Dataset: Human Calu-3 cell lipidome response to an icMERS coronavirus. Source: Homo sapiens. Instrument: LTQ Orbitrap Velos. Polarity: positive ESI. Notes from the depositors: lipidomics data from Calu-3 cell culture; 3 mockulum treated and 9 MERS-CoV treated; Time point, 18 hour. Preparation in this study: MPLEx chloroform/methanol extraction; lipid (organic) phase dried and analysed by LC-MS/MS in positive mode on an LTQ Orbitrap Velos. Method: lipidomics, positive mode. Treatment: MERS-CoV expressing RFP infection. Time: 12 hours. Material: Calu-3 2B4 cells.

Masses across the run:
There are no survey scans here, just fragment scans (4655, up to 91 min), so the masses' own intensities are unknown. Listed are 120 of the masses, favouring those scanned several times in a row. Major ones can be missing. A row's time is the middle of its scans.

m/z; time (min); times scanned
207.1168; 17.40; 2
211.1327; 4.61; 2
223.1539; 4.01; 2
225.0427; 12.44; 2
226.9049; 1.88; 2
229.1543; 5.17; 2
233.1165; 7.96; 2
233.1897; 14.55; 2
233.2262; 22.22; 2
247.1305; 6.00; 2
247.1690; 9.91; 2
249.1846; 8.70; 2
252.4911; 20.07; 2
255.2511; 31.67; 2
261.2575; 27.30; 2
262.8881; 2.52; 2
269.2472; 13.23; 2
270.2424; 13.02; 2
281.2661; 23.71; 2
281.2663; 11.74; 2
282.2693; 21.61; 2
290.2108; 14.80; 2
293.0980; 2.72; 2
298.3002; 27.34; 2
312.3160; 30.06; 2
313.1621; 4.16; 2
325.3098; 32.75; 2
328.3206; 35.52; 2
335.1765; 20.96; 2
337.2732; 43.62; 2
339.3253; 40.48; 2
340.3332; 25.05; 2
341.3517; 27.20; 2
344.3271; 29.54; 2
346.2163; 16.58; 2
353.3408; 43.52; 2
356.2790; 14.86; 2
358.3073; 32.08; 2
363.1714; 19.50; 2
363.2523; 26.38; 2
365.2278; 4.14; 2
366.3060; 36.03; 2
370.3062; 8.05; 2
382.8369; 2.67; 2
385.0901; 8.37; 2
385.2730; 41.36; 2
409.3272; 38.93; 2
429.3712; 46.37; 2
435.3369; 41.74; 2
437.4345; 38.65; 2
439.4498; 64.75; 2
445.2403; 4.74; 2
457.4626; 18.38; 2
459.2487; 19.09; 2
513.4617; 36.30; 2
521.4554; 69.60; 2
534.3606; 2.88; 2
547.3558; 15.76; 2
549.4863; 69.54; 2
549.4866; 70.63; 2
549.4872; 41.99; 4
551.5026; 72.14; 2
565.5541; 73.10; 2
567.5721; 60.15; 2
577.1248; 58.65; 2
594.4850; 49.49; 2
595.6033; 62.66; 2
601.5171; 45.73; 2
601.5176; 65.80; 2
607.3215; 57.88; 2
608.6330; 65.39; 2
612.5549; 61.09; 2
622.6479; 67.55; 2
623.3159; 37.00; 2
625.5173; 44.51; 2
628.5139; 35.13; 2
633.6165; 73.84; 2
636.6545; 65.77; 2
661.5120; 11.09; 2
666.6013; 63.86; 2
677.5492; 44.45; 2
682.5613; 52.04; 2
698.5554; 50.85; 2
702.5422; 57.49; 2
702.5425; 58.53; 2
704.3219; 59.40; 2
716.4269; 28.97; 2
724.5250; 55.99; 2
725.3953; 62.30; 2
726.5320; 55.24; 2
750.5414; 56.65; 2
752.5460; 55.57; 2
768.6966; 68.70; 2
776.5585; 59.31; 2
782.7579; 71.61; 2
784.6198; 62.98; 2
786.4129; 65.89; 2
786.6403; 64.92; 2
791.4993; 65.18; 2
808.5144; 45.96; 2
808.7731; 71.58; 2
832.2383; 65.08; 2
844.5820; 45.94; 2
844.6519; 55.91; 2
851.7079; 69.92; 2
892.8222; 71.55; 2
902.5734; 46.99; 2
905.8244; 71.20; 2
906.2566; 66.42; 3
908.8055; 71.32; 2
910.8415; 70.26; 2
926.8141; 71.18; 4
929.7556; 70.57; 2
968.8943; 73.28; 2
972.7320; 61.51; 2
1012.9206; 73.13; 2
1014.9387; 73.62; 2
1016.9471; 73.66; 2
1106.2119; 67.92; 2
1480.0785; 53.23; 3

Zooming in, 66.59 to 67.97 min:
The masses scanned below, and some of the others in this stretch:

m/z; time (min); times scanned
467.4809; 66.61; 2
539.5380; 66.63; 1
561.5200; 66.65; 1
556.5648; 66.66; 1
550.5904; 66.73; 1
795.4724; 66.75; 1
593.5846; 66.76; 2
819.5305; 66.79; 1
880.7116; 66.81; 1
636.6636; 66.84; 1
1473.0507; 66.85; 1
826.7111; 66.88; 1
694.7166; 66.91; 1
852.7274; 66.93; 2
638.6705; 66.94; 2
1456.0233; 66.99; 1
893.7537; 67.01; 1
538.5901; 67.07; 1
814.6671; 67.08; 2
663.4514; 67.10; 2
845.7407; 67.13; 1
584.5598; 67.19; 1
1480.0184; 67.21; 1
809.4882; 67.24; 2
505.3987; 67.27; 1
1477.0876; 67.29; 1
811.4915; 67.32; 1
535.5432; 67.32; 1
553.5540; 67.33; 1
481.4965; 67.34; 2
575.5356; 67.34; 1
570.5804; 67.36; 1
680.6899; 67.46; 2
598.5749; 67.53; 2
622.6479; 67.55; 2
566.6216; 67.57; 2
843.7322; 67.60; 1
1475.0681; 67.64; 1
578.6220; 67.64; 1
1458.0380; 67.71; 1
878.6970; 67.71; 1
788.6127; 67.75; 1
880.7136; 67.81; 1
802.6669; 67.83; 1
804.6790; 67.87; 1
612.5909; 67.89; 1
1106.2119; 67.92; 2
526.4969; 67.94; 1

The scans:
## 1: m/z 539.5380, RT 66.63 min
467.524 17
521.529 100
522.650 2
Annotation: The ion is C35H71O3+.
Peak assignments: 521.529 C35H69O2+ (loss of H2O)

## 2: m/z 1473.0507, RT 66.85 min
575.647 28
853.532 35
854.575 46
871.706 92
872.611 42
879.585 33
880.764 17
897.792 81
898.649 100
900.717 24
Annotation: Tentative composition C81H152NO17P2+. Much of the strong signal is not assigned to this ion.

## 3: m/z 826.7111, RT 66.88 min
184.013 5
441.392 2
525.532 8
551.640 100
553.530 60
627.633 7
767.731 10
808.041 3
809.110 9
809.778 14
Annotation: The ion is C49H96NO8+. This scan alone may not settle the call.

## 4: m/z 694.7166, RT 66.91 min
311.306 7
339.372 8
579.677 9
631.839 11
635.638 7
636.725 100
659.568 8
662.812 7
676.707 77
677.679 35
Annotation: Likely inorganic or metal-containing ion.

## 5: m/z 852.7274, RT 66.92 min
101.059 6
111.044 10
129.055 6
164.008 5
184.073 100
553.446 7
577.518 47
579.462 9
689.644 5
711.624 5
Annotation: Small ions: 129.055 C6H9O3+, 111.044 C6H7O2+, 101.059 C5H9O2+. No confident formula. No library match.

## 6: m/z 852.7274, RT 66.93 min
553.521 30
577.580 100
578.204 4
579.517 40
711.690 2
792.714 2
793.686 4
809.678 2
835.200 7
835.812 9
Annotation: Tentative composition C51H98NO8+. This scan alone may not settle the call.
Peak assignments: 553.521 C35H69O4+

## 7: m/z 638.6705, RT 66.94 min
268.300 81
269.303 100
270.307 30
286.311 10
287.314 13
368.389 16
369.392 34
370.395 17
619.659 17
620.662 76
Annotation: Tentative composition C42H86NO2+. What was isolated is the M+2 isotope of that ion.

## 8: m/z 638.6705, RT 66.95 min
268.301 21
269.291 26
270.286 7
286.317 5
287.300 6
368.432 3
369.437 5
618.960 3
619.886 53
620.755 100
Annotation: Tentative composition C42H86NO2+. What was isolated is the M+2 isotope of that ion.

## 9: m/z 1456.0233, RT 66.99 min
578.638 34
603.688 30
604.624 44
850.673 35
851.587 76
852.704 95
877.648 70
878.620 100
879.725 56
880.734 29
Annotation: Tentative composition C81H149O17P2+. This ion alone may not settle the call. Much of the strong signal is not assigned to this ion.

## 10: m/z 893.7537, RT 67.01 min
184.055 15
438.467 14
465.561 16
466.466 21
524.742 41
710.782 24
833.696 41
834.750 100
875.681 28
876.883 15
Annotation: Tentative composition C53H101N2O8+. This ion alone may not settle the call.

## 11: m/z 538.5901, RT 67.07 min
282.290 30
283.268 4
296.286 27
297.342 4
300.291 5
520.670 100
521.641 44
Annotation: Tentative composition C36H76NO+. This scan alone may not settle the call.

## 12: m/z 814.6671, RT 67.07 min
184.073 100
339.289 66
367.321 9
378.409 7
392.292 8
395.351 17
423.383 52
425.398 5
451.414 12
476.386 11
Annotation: The ion is C47H93NO7P+. Class: Glycerophospholipids.
Peak assignments: 184.073 C5H15NO4P+ | 339.289 C21H39O3+ | 367.321 C23H43O3+ | 378.409 C26H52N+ | 392.292 C20H43NO4P+ | 395.351 C25H47O3+ | 423.383 C27H51O3+ | 425.398 C27H53O3+ | 451.414 C29H55O3+ | 476.386 C26H55NO4P+

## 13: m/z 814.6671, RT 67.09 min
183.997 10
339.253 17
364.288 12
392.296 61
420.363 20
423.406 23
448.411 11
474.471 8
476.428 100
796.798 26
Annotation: The ion is C47H93NO7P+. This scan alone may not settle the call.

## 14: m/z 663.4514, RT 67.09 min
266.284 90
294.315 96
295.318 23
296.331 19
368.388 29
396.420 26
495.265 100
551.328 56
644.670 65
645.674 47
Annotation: The ion is C42H64O4P+. This scan alone may not settle the call. Much of the strong signal is not assigned to this ion.

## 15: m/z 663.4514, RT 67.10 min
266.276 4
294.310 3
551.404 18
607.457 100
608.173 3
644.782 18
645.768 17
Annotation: Tentative composition C42H64O4P+. This scan alone may not settle the call. Much of the strong signal is not assigned to this ion.

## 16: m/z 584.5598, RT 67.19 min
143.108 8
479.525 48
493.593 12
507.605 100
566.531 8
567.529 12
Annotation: Tentative composition C36H74NO4+. Much of the strong signal is not assigned to this ion.

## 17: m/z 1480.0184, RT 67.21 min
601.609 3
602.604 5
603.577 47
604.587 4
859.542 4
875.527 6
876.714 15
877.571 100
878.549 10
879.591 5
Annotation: Tentative composition C81H148NaO17P2+. What was isolated is the M+2 isotope of that ion.

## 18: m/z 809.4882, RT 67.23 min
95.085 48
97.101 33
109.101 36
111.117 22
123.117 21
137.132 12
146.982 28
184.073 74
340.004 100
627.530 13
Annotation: Small ions: 137.132 C10H17+, 123.117 C9H15+, 111.117 C8H15+, 109.101 C8H13+, 97.101 C7H13+, 95.085 C7H11+. No confident formula. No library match.

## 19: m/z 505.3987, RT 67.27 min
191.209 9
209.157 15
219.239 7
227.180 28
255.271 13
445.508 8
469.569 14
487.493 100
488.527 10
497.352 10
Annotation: Tentative composition C30H53N2O4+. This scan alone may not settle the call. Much of the strong signal is not assigned to this ion.

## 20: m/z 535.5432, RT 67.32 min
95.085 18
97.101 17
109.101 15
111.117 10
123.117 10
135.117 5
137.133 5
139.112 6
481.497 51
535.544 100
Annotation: Likely inorganic or metal-containing ion. This scan alone may not settle the call.

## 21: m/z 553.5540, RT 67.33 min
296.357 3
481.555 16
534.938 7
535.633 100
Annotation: Likely inorganic or metal-containing ion.

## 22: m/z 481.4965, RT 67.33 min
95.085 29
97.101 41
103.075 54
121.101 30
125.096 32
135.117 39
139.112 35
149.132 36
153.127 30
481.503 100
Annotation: Tentative formulas, best first: C32H65O2+, score 0.89. Top candidate: [M+H]+ of C32H64O2. Under C32H65O2+: fragment formulas: 153.127 C10H17O+, 149.132 C11H17+, 139.112 C9H15O+, 135.117 C10H15+, 125.096 C8H13O+, 121.101 C9H13+, 103.075 C5H11O2+, 97.101 C7H13+, 95.085 C7H11+. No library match.

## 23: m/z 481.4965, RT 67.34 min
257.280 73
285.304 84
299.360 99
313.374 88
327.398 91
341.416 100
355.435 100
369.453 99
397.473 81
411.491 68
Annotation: Tentative composition C32H65O2+. This scan alone may not settle the call. Much of the strong signal is not assigned to this ion.

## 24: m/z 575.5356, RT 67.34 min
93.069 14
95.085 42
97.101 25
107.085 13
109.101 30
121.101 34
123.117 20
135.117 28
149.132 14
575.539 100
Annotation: Tentative composition C36H72NaO3+. This ion alone may not settle the call.
Peak assignments: 93.069 C7H9+ | 95.085 C7H11+ | 97.101 C7H13+ | 107.085 C8H11+ | 109.101 C8H13+ | 121.101 C9H13+ | 123.117 C9H15+ | 135.117 C10H15+ | 149.132 C11H17+ | 575.539 C36H72NaO3+ precursor

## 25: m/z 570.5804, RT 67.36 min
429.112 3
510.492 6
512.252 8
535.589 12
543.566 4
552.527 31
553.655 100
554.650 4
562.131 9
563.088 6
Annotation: Tentative composition C36H76NO3+. This scan alone may not settle the call. Much of the strong signal is not assigned to this ion.

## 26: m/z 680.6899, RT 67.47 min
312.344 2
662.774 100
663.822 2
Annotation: The ion is C44H90NO3+. This scan alone may not settle the call. Much of the strong signal is not assigned to this ion.

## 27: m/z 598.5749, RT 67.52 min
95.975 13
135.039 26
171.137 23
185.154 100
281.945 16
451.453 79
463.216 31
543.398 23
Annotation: Tentative composition C37H76NO4+. This scan alone may not settle the call.

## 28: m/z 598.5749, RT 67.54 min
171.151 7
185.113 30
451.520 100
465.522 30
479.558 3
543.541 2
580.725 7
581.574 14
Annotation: Likely inorganic or metal-containing ion.

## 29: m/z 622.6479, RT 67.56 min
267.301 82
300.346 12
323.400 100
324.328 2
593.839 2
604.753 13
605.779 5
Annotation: Tentative composition C41H84NO2+. This scan alone may not settle the call. Much of the strong signal is not assigned to this ion.

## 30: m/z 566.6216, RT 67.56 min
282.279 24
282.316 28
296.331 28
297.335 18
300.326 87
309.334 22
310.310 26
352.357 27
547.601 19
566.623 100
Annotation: Tentative composition C38H80NO+.
Peak assignments: 282.316 C19H40N+ | 296.331 C20H42N+ | 300.326 C19H42NO+ | 566.623 C38H80NO+ precursor
Structure candidates for C38H79NO [M+H]+, most likely first: 0.10 CCCCCCCCCCCCCCCCCCC[NH+]([O-])CCCCCCCCCCCCCCCCCCC (in silico) | 0.90 not listed

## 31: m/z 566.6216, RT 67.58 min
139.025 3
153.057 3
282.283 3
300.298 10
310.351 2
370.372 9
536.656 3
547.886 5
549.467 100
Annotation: Tentative composition C38H80NO+. This scan alone may not settle the call. Much of the strong signal is not assigned to this ion.

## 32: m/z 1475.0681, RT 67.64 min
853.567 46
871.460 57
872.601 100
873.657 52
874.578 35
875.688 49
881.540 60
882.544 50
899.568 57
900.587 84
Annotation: Tentative composition C81H154NO17P2+. This scan alone may not settle the call. Much of the strong signal is not assigned to this ion.

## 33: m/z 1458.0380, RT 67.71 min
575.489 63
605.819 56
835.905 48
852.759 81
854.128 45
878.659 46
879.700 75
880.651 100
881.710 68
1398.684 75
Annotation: Tentative composition C81H151O17P2+. This ion alone may not settle the call. Much of the strong signal is not assigned to this ion.

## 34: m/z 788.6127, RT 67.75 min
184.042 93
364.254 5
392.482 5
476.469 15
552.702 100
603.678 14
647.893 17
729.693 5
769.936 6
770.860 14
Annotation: Tentative composition C44H87NO8P+. This scan alone may not settle the call. Much of the strong signal is not assigned to this ion.

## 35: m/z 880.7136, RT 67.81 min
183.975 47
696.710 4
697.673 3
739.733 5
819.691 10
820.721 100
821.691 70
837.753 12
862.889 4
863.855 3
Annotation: Tentative composition C50H100NNaO7P+. This ion alone may not settle the call.

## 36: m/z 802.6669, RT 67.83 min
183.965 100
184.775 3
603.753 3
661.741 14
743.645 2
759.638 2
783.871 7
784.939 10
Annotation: Tentative composition C46H93NO7P+. This scan alone may not settle the call.

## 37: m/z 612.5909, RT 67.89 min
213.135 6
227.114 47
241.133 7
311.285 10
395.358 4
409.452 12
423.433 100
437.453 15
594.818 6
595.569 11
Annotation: Tentative composition C38H78NO4+. This scan alone may not settle the call. Much of the strong signal is not assigned to this ion.

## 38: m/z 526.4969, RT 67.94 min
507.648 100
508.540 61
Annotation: Likely inorganic or metal-containing ion. This scan alone may not settle the call.

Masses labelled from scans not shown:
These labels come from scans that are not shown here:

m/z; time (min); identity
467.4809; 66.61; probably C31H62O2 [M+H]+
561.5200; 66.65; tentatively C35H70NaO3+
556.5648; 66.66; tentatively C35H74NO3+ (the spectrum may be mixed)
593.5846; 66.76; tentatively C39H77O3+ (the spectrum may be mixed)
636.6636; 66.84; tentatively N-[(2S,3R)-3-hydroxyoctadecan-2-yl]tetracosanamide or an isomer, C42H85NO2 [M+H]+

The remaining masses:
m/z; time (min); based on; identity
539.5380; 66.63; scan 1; C35H71O3+
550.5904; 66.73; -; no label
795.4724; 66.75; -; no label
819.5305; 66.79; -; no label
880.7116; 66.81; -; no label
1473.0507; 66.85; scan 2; tentatively C81H152NO17P2+ (the spectrum may be mixed)
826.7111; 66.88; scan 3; probably C49H96NO8+
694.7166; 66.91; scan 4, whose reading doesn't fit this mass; no label
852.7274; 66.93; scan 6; tentatively C51H98NO8+
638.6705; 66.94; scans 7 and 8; perhaps an isotope peak of C42H86NO2+
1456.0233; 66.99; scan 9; tentatively C81H149O17P2+ (the spectrum may be mixed)
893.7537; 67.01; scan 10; tentatively C53H101N2O8+
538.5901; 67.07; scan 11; tentatively C36H76NO+
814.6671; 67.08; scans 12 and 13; C47H93NO7P+
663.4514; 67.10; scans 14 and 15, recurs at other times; probably C42H64O4P+ (the spectrum may be mixed) (perhaps background, or a peak's tail)
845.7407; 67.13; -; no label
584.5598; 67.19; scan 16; tentatively C36H74NO4+ (the spectrum may be mixed)
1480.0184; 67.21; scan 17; perhaps an isotope peak of C81H148NaO17P2+
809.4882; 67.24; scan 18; no label
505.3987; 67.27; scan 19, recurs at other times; tentatively C30H53N2O4+ (the spectrum may be mixed) (perhaps background, or a peak's tail)
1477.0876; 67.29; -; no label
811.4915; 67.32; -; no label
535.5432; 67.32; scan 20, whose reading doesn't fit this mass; no label
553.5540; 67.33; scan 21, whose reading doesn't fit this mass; no label
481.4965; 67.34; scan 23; tentatively C32H65O2+ (the spectrum may be mixed)
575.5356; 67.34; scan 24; tentatively C36H72NaO3+
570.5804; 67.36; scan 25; tentatively C36H76NO3+ (the spectrum may be mixed)
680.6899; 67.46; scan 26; probably C44H90NO3+ (the spectrum may be mixed)
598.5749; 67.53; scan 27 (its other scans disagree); tentatively C37H76NO4+
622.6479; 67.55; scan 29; tentatively C41H84NO2+ (the spectrum may be mixed)
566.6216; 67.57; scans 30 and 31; tentatively C38H80NO+
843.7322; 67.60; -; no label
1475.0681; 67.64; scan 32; tentatively C81H154NO17P2+ (the spectrum may be mixed)
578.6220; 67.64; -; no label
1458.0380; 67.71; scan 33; tentatively C81H151O17P2+ (the spectrum may be mixed)
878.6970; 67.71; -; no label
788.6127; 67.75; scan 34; tentatively C44H87NO8P+ (the spectrum may be mixed)
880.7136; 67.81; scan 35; tentatively C50H100NNaO7P+
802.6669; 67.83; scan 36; tentatively C46H93NO7P+
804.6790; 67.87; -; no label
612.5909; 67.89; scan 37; tentatively C38H78NO4+ (the spectrum may be mixed)
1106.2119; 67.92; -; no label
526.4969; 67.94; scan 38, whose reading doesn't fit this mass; no label